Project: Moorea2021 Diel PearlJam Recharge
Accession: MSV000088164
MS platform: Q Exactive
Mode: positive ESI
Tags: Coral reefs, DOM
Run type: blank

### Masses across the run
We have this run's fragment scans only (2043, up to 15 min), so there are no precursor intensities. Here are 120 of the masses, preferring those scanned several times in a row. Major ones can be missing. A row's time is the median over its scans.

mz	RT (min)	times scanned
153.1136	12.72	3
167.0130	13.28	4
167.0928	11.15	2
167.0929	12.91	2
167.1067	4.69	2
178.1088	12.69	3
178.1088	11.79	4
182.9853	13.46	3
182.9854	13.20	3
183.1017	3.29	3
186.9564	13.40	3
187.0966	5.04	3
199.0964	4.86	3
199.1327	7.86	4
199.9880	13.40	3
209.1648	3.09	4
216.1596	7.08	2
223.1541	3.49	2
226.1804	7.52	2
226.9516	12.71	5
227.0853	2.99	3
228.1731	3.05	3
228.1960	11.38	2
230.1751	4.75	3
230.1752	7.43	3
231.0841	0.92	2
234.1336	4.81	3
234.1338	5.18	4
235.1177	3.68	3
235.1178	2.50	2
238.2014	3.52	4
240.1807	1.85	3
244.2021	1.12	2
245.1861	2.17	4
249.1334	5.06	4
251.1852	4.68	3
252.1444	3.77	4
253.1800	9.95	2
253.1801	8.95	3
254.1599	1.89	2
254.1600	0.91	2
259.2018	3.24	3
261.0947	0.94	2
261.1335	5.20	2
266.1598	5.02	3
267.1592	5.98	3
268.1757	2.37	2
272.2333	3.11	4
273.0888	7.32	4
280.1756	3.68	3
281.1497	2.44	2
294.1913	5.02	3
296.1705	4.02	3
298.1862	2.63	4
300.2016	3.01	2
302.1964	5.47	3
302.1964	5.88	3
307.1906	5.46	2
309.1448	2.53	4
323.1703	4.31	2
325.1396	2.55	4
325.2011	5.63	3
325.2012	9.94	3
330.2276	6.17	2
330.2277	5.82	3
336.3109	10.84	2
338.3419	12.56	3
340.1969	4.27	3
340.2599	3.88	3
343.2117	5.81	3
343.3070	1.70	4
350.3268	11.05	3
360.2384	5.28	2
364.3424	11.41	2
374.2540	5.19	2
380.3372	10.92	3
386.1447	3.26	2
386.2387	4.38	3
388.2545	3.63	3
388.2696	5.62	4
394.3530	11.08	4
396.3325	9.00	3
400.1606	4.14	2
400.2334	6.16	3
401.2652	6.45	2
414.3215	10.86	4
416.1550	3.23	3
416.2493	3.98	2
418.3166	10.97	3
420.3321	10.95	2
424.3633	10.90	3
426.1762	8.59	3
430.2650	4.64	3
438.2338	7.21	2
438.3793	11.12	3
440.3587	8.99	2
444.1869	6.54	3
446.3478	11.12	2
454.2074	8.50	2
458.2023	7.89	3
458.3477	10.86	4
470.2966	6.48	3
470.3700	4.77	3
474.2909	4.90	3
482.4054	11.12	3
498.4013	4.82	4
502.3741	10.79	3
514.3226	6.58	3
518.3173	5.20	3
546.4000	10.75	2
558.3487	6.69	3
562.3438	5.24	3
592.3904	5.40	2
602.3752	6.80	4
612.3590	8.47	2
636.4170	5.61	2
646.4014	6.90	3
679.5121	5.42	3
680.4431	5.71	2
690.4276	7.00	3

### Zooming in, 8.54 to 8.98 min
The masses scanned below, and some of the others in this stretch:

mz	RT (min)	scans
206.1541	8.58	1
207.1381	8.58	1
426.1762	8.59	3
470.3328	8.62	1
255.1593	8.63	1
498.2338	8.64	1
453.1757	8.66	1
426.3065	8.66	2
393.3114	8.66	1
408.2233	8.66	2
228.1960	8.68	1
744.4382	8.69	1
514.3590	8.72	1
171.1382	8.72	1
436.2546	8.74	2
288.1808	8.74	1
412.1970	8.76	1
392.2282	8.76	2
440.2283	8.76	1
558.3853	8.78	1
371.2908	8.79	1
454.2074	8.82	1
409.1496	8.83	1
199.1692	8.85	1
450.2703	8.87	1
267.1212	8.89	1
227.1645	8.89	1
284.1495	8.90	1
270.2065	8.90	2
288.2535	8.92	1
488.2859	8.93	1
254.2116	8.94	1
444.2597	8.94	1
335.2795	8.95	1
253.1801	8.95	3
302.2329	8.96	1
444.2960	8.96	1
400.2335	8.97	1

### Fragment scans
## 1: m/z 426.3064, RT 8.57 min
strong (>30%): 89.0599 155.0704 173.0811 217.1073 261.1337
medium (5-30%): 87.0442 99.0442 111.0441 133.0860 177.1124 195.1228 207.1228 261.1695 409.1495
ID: Ion C20H44NO8+, likely [M+NH4]+ of C20H40O8; structure open. A better scan would help confirm this.
Fragment ions:
- 87.0442 C4H7O2+
- 89.0599 C4H9O2+
- 99.0442 C5H7O2+
- 111.0441 C6H7O2+
- 133.0860 C6H13O3+
- 155.0704 C8H11O3+
- 173.0811 C8H13O4+
- 177.1124 C8H17O4+
- 195.1228 C8H19O5+
- 207.1228 C9H19O5+
- 217.1073 C10H17O5+

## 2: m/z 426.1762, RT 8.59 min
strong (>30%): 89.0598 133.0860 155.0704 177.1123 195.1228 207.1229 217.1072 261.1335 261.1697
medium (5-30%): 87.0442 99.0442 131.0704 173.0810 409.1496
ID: Tentatively O=C1CCCCC(=O)OCCOC(=O)c2ccccc2C(=O)OCCOCCO1 or a related isomer (C20H24O9, [M+NH4]+). Likely class: Carboxylic acids and derivatives.
Candidates for C20H24O9 [M+NH4]+, with the chance of each:
- O=C1CCCCC(=O)OCCOC(=O)c2ccccc2C(=O)OCCOCCO1, p=16%
- other, p=84%
Fragment ions:
- 87.0442 C4H7O2+
- 89.0598 C4H9O2+
- 99.0442 C5H7O2+
- 131.0704 C6H11O3+
- 133.0860 C6H13O3+
- 155.0704 C8H11O3+
- 173.0810 C8H13O4+
- 177.1123 C8H17O4+
- 195.1228 C8H19O5+
- 207.1229 C9H19O5+
- 217.1072 C10H17O5+
- 261.1335 C12H21O6+ loss of C8H7NO3
- 409.1496 C20H25O9+ loss of NH3

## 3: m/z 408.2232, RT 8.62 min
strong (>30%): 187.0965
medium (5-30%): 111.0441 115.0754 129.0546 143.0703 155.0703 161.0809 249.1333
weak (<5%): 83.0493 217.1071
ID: Ion C18H34NO9+, likely [M+NH4]+ of C18H30O9; structure open. Likely class: Carboxylic acids and derivatives.
Candidates for C18H30O9 [M+NH4]+, with the chance of each:
- COC(=O)CCCCC(=O)OCCOCCOC(=O)CCCCC(=O)OC (in silico), p=16%
- CCCC(C(=O)OC)C(=O)OCCOCCOC(=O)C(CCC)C(=O)OC, p=5%
- COC(=O)C(C(=O)OCCOCCOC(=O)C(C(=O)OC)C(C)C)C(C)C, p=5%
- other, p=74%
Fragment ions:
- 83.0493 C5H7O+
- 111.0441 C6H7O2+
- 115.0754 C6H11O2+
- 129.0546 C6H9O3+
- 143.0703 C7H11O3+
- 155.0703 C8H11O3+
- 161.0809 C7H13O4+
- 187.0965 C9H15O4+
- 217.1071 C10H17O5+ loss of C8H17NO4
- 249.1333 C11H21O6+ loss of C7H13NO3

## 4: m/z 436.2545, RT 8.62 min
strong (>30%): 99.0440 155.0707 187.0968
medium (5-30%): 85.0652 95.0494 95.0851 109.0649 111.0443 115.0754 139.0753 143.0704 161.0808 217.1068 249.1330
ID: Ion C20H38NO9+, likely [M+NH4]+ of C20H34O9; structure open.
Fragment ions:
- 85.0652 C5H9O+
- 95.0494 C6H7O+
- 95.0851 C7H11+
- 99.0440 C5H7O2+
- 109.0649 C7H9O+
- 111.0443 C6H7O2+
- 115.0754 C6H11O2+
- 139.0753 C8H11O2+
- 143.0704 C7H11O3+
- 155.0707 C8H11O3+
- 161.0808 C7H13O4+
- 187.0968 C9H15O4+
- 217.1068 C10H17O5+
- 249.1330 C11H21O6+ loss of C9H17NO3

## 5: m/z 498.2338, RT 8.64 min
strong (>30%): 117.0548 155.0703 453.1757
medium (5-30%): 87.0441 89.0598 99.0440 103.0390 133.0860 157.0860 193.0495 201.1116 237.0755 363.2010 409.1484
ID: Precursor loses C2H7N to 453.1757. Ranked ion formulas (unconfirmed): C24H36NO10+ 0.79. Assuming C24H36NO10+: fragments: 453.1757 C22H29O10+, 363.2010 C17H31O8+, 237.0755 C12H13O5+, 201.1116 C10H17O4+, 193.0495 C10H9O4+, 157.0860 C8H13O3+, 155.0703 C8H11O3+, 133.0860 C6H13O3+, 117.0548 C5H9O3+, 103.0390 C4H7O3+, 99.0440 C5H7O2+, 89.0598 C4H9O2+, 87.0441 C4H7O2+. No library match.

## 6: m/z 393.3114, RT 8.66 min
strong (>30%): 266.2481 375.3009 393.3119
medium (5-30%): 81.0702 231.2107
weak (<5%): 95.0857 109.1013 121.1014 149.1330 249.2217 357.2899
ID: The ion is C23H41N2O3+.
Fragment ions:
- 81.0702 C6H9+
- 95.0857 C7H11+
- 109.1013 C8H13+
- 121.1014 C9H13+
- 149.1330 C11H17+
- 231.2107 C17H27+ loss of C6H14N2O3
- 249.2217 C17H29O+ loss of C6H12N2O2
- 266.2481 C17H32NO+ loss of C6H9NO2
- 357.2899 C23H37N2O+ loss of 2 H2O
- 375.3009 C23H39N2O2+ loss of H2O
- 393.3119 C23H41N2O3+ precursor

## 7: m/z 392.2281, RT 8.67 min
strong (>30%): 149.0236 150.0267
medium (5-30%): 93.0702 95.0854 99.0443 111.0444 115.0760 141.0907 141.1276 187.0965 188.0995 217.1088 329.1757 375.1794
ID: Ion formula probably C18H34NO8+.
Fragment ions:
- 93.0702 C7H9+
- 95.0854 C7H11+
- 99.0443 C5H7O2+
- 111.0444 C6H7O2+
- 115.0760 C6H11O2+
- 141.0907 C8H13O2+
- 141.1276 C9H17O+
- 149.0236 C8H5O3+
- 187.0965 C9H15O4+

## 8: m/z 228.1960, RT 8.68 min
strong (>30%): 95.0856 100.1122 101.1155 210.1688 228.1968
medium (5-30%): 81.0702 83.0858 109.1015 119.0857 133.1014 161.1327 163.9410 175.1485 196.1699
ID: Ion C13H26NO2+, likely [M+H]+ of C13H25NO2; structure open.
Fragment ions:
- 81.0702 C6H9+ loss of C7H17NO2
- 83.0858 C6H11+ loss of C7H15NO2
- 95.0856 C7H11+ loss of C6H15NO2
- 100.1122 C6H14N+ loss of C7H12O2
- 109.1015 C8H13+ loss of C5H13NO2
- 119.0857 C9H11+
- 133.1014 C10H13+
- 161.1327 C12H17+
- 175.1485 C13H19+ loss of 2 H2O + NH3
- 196.1699 C12H22NO+ loss of CH4O
- 228.1968 C13H26NO2+ precursor

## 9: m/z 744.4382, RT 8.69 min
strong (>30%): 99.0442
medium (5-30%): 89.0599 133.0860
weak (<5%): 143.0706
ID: Ion C34H66NO16+, likely [M+NH4]+ of C34H62O16; structure open.
Fragment ions:
- 89.0599 C4H9O2+
- 99.0442 C5H7O2+
- 133.0860 C6H13O3+
- 143.0706 C7H11O3+

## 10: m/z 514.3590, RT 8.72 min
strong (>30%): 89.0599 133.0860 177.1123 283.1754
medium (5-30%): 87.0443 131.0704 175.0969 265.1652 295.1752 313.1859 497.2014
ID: Ion C24H52NO10+, likely [M+NH4]+ of C24H48O10; structure open.
Fragment ions:
- 87.0443 C4H7O2+
- 89.0599 C4H9O2+
- 131.0704 C6H11O3+
- 133.0860 C6H13O3+
- 175.0969 C8H15O4+
- 177.1123 C8H17O4+
- 265.1652 C12H25O6+
- 283.1754 C12H27O7+
- 295.1752 C13H27O7+
- 313.1859 C13H29O8+

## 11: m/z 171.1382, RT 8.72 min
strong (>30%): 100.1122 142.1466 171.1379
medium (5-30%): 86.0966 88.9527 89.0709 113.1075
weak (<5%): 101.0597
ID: Ion C10H19O2+, likely [M+H]+ of C10H18O2; structure open. Some main peaks are unassigned, so the spectrum may be mixed.

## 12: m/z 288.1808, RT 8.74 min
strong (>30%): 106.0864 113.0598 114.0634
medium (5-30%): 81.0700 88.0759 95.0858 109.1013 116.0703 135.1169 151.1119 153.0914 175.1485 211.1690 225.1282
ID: Ion formula probably C14H26NO5+.
Fragment ions:
- 81.0700 C6H9+
- 88.0759 C4H10NO+
- 95.0858 C7H11+ loss of C7H15NO5
- 106.0864 C4H12NO2+ loss of C10H14O3
- 109.1013 C8H13+ loss of C6H13NO5
- 113.0598 C6H9O2+ loss of C8H17NO3
- 116.0703 C5H10NO2+ loss of C9H16O3
- 135.1169 C10H15+ loss of C4H11NO5
- 151.1119 C10H15O+ loss of C4H11NO4
- 153.0914 C9H13O2+ loss of C5H13NO3
- 175.1485 C13H19+
- 211.1690 C13H23O2+ loss of CH3NO3

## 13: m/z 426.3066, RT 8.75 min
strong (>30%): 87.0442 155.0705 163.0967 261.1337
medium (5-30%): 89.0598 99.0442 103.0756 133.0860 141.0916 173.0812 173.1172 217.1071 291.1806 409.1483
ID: Ion C20H44NO8+, likely [M+NH4]+ of C20H40O8; structure open. A better scan would help confirm this.
Fragment ions:
- 87.0442 C4H7O2+
- 89.0598 C4H9O2+
- 99.0442 C5H7O2+
- 103.0756 C5H11O2+
- 133.0860 C6H13O3+
- 141.0916 C8H13O2+
- 155.0705 C8H11O3+
- 163.0967 C7H15O4+
- 173.0812 C8H13O4+
- 173.1172 C9H17O3+
- 217.1071 C10H17O5+

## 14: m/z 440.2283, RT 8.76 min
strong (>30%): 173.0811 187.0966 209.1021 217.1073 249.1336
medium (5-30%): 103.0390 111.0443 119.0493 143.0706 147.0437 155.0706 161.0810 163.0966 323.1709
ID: Ion formula probably C22H34NO8+.
Fragment ions:
- 103.0390 C4H7O3+
- 111.0443 C6H7O2+
- 119.0493 C8H7O+
- 143.0706 C7H11O3+
- 147.0437 C9H7O2+
- 155.0706 C8H11O3+
- 161.0810 C7H13O4+
- 163.0966 C7H15O4+
- 173.0811 C8H13O4+
- 187.0966 C9H15O4+
- 209.1021 C8H17O6+
- 217.1073 C10H17O5+
- 249.1336 C11H21O6+ loss of C11H13NO2
- 323.1709 C14H27O8+ loss of C8H7N

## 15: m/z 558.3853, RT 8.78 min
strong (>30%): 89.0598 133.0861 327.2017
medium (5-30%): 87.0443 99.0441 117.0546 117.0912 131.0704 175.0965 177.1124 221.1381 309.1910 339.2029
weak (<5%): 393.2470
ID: Ion C26H56NO11+, likely [M+NH4]+ of C26H52O11; structure open.
Fragment ions:
- 87.0443 C4H7O2+
- 89.0598 C4H9O2+
- 99.0441 C5H7O2+
- 117.0546 C5H9O3+
- 117.0912 C6H13O2+
- 131.0704 C6H11O3+
- 133.0861 C6H13O3+
- 175.0965 C8H15O4+
- 177.1124 C8H17O4+
- 221.1381 C10H21O5+
- 309.1910 C14H29O7+
- 327.2017 C14H31O8+

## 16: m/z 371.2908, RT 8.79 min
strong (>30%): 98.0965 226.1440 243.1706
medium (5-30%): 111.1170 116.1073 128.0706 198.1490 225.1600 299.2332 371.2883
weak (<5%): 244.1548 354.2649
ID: The ion is C20H39N2O4+.
Fragment ions:
- 98.0965 C6H12N+
- 111.1170 C8H15+
- 116.1073 C6H14NO+
- 128.0706 C6H10NO2+
- 198.1490 C11H20NO2+ loss of C9H19NO2
- 225.1600 C12H21N2O2+ loss of C8H18O2
- 226.1440 C12H20NO3+ loss of C8H19NO
- 243.1706 C12H23N2O3+ loss of C8H16O
- 244.1548 C12H22NO4+ loss of C8H17N
- 299.2332 C16H31N2O3+ loss of C4H8O
- 354.2649 C20H36NO4+ loss of NH3
- 371.2883 C20H39N2O4+ precursor

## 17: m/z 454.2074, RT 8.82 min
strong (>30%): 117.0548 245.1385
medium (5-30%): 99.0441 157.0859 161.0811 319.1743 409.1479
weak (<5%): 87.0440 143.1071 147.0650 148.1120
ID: Ranked ion formulas (unconfirmed): C22H32NO9+ 0.70. Assuming C22H32NO9+: fragments: 245.1385 C12H21O5+, 161.0811 C7H13O4+, 157.0859 C8H13O3+, 147.0650 C6H11O4+, 143.1071 C8H15O2+, 117.0548 C5H9O3+, 99.0441 C5H7O2+, 87.0440 C4H7O2+. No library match.

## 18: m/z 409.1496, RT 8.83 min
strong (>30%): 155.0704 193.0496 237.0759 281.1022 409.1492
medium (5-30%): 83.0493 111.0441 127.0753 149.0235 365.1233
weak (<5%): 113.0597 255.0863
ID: The ion is C20H25O9+. Likely class: Carboxylic acids and derivatives.
Fragment ions:
- 83.0493 C5H7O+
- 111.0441 C6H7O2+
- 113.0597 C6H9O2+
- 127.0753 C7H11O2+
- 149.0235 C8H5O3+
- 155.0704 C8H11O3+
- 193.0496 C10H9O4+
- 237.0759 C12H13O5+ loss of C8H12O4
- 255.0863 C12H15O6+ loss of C8H10O3
- 281.1022 C14H17O6+ loss of C6H8O3
- 365.1233 C18H21O8+ loss of C2H4O
- 409.1492 C20H25O9+ precursor

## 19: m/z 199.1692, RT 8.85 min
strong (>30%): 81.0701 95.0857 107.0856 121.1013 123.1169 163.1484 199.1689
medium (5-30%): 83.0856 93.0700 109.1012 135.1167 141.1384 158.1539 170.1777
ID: Ion C12H23O2+, likely [M+H]+ of C12H22O2; structure open.
Fragment ions:
- 81.0701 C6H9+ loss of C6H14O2
- 83.0856 C6H11+ loss of C6H12O2
- 93.0700 C7H9+
- 95.0857 C7H11+ loss of C5H12O2
- 107.0856 C8H11+
- 109.1012 C8H13+ loss of C4H10O2
- 121.1013 C9H13+
- 123.1169 C9H15+ loss of C3H8O2
- 135.1167 C10H15+
- 163.1484 C12H19+ loss of 2 H2O
- 199.1689 C12H23O2+ precursor

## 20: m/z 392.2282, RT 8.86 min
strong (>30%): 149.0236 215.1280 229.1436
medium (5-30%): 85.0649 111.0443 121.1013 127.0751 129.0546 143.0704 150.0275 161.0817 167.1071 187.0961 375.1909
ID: Ion C18H34NO8+, likely [M+NH4]+ of C18H30O8; structure open. Likely class: Carboxylic acids and derivatives.
Candidates for C18H30O8 [M+NH4]+, with the chance of each:
- CC(C)(COC(=O)CCCCCC(=O)O)COC(=O)CCCCC(=O)O (in silico), p=15%
- other, p=85%
Fragment ions:
- 85.0649 C5H9O+
- 111.0443 C6H7O2+
- 121.1013 C9H13+
- 127.0751 C7H11O2+
- 129.0546 C6H9O3+
- 143.0704 C7H11O3+
- 149.0236 C8H5O3+
- 161.0817 C7H13O4+
- 167.1071 C10H15O2+
- 187.0961 C9H15O4+
- 215.1280 C11H19O4+ loss of C7H15NO4
- 229.1436 C12H21O4+ loss of C6H13NO4

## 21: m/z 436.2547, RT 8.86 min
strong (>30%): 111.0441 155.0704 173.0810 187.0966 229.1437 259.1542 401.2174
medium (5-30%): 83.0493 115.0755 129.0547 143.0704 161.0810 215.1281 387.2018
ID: Ion C20H38NO9+, likely [M+NH4]+ of C20H34O9; structure open.
Fragment ions:
- 83.0493 C5H7O+
- 111.0441 C6H7O2+
- 115.0755 C6H11O2+
- 129.0547 C6H9O3+
- 143.0704 C7H11O3+
- 155.0704 C8H11O3+
- 161.0810 C7H13O4+
- 173.0810 C8H13O4+
- 187.0966 C9H15O4+
- 215.1281 C11H19O4+
- 229.1437 C12H21O4+
- 259.1542 C13H23O5+ loss of C7H15NO4
- 387.2018 C19H31O8+
- 401.2174 C20H33O8+ loss of H2O + NH3

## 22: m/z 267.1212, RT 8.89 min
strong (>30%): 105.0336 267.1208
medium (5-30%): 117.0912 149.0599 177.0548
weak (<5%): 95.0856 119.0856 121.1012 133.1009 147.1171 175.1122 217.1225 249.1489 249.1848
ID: Small ions: 147.1171 C11H15+, 133.1009 C10H13+, 121.1012 C9H13+, 119.0856 C9H11+, 117.0912 C6H13O2+, 95.0856 C7H11+. No confident formula. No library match.

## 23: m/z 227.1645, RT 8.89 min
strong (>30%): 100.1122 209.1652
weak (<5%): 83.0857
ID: The ion is C13H23O3+. A better scan would help confirm this. Some main peaks are unassigned, so the spectrum may be mixed.

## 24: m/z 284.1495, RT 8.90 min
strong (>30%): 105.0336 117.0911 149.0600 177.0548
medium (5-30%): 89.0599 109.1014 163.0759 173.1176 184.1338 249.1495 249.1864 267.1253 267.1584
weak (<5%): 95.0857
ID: [M+NH4]+ of C14H18O5; best candidate, uncertain: 2-(2-ethoxyethoxy)ethyl 2-oxo-2-phenylacetate, CCOCCOCCOC(=O)C(=O)c1ccccc1.
Candidates for C14H18O5 [M+NH4]+, with the chance of each:
- 2-(2-ethoxyethoxy)ethyl 2-oxo-2-phenylacetate, CCOCCOCCOC(=O)C(=O)c1ccccc1, p=55%
- other, p=45%
Fragment ions:
- 89.0599 C4H9O2+ loss of C10H13NO3
- 95.0857 C7H11+ loss of C7H11NO5
- 105.0336 C7H5O+ loss of C7H17NO4
- 109.1014 C8H13+ loss of C6H9NO5
- 117.0911 C6H13O2+ loss of C8H9NO3
- 149.0600 C9H9O2+ loss of C5H13NO3
- 163.0759 C10H11O2+ loss of C4H11NO3
- 173.1176 C9H17O3+ loss of C5H5NO2
- 184.1338 C10H18NO2+ loss of C4H4O3

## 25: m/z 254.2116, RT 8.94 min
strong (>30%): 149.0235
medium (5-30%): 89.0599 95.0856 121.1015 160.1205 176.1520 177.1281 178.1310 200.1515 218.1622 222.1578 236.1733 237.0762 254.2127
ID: The ion is C15H28NO2+. A better scan would help confirm this. Some main peaks are unassigned, so the spectrum may be mixed.

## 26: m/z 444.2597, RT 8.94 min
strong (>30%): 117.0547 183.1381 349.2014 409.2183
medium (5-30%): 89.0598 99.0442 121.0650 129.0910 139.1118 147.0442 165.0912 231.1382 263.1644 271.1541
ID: Ion formula probably C22H38NO8+.
Fragment ions:
- 89.0598 C4H9O2+
- 99.0442 C5H7O2+
- 117.0547 C5H9O3+
- 121.0650 C8H9O+
- 129.0910 C7H13O2+
- 139.1118 C9H15O+
- 147.0442 C9H7O2+
- 165.0912 C10H13O2+
- 183.1381 C11H19O2+
- 231.1382 C15H19O2+
- 263.1644 C16H23O3+ loss of C6H15NO5
- 271.1541 C14H23O5+ loss of C8H15NO3
- 349.2014 C20H29O5+

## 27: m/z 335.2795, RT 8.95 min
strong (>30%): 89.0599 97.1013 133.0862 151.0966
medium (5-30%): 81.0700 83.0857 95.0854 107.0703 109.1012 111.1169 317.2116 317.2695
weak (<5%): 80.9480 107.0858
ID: Ion C18H39O5+, likely [M+H]+ of C18H38O5; structure open.
Candidates for C18H38O5 [M+H]+, with the chance of each:
- 1-[2-[2-(2-hydroxyethoxy)ethoxy]ethoxy]dodecan-2-ol, CCCCCCCCCCC(O)COCCOCCOCCO, p=10%
- other, p=90%
Fragment ions:
- 81.0700 C6H9+
- 83.0857 C6H11+
- 95.0854 C7H11+
- 97.1013 C7H13+
- 107.0703 C4H11O3+
- 107.0858 C8H11+
- 109.1012 C8H13+
- 111.1169 C8H15+
- 151.0966 C6H15O4+ loss of C12H24O
- 317.2695 C18H37O4+ loss of H2O

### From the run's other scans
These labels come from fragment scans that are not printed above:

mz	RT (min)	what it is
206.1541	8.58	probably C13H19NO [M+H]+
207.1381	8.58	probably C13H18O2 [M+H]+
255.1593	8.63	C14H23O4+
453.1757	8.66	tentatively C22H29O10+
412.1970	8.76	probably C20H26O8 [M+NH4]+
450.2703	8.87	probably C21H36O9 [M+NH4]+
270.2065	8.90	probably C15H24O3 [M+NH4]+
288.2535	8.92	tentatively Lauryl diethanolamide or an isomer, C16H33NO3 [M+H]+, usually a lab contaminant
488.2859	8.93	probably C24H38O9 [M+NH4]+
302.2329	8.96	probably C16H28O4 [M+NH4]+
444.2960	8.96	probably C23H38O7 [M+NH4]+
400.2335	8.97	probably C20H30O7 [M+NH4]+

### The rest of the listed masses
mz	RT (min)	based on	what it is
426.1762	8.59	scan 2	tentatively O=C1CCCCC(=O)OCCOC(=O)c2ccccc2C(=O)OCCOCCO1 or an isomer, C20H24O9 [M+NH4]+, usually a lab contaminant
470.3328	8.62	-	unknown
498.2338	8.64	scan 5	unknown
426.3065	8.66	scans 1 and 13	probably C20H40O8 [M+NH4]+
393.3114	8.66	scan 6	C23H41N2O3+
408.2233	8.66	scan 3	probably C18H30O9 [M+NH4]+
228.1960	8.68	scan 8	probably C13H25NO2 [M+H]+
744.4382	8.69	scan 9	probably C34H62O16 [M+NH4]+, in a PEG-type series, so probably a contaminant
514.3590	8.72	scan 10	probably C24H48O10 [M+NH4]+
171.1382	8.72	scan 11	probably C10H18O2 [M+H]+ (the spectrum may be mixed)
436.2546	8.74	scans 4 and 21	probably C20H34O9 [M+NH4]+, in a PEG-type series, so probably a contaminant
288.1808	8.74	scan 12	tentatively C14H26NO5+
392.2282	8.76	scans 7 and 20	probably C18H30O8 [M+NH4]+, in a PEG-type series, so probably a contaminant
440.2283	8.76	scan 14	tentatively C22H34NO8+
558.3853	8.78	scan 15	probably C26H52O11 [M+NH4]+
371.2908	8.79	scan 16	C20H39N2O4+
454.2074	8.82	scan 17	unknown
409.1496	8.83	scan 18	C20H25O9+
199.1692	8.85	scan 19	probably C12H22O2 [M+H]+
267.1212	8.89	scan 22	unknown
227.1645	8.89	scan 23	probably C13H23O3+ (the spectrum may be mixed)
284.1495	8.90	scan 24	tentatively 2-(2-ethoxyethoxy)ethyl 2-oxo-2-phenylacetate, C14H18O5 [M+NH4]+
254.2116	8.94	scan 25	probably C15H28NO2+ (the spectrum may be mixed)
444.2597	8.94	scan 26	tentatively C22H38NO8+
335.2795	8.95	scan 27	probably C18H38O5 [M+H]+
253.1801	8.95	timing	probably [M+H]+ of the molecule that gives 270.2065 (C15H24O3)

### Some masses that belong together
- At 8.90 min, 2 masses probably come from one molecule, C15H24O3: 270.2065 [M+NH4]+ and 253.1801 [M+H]+.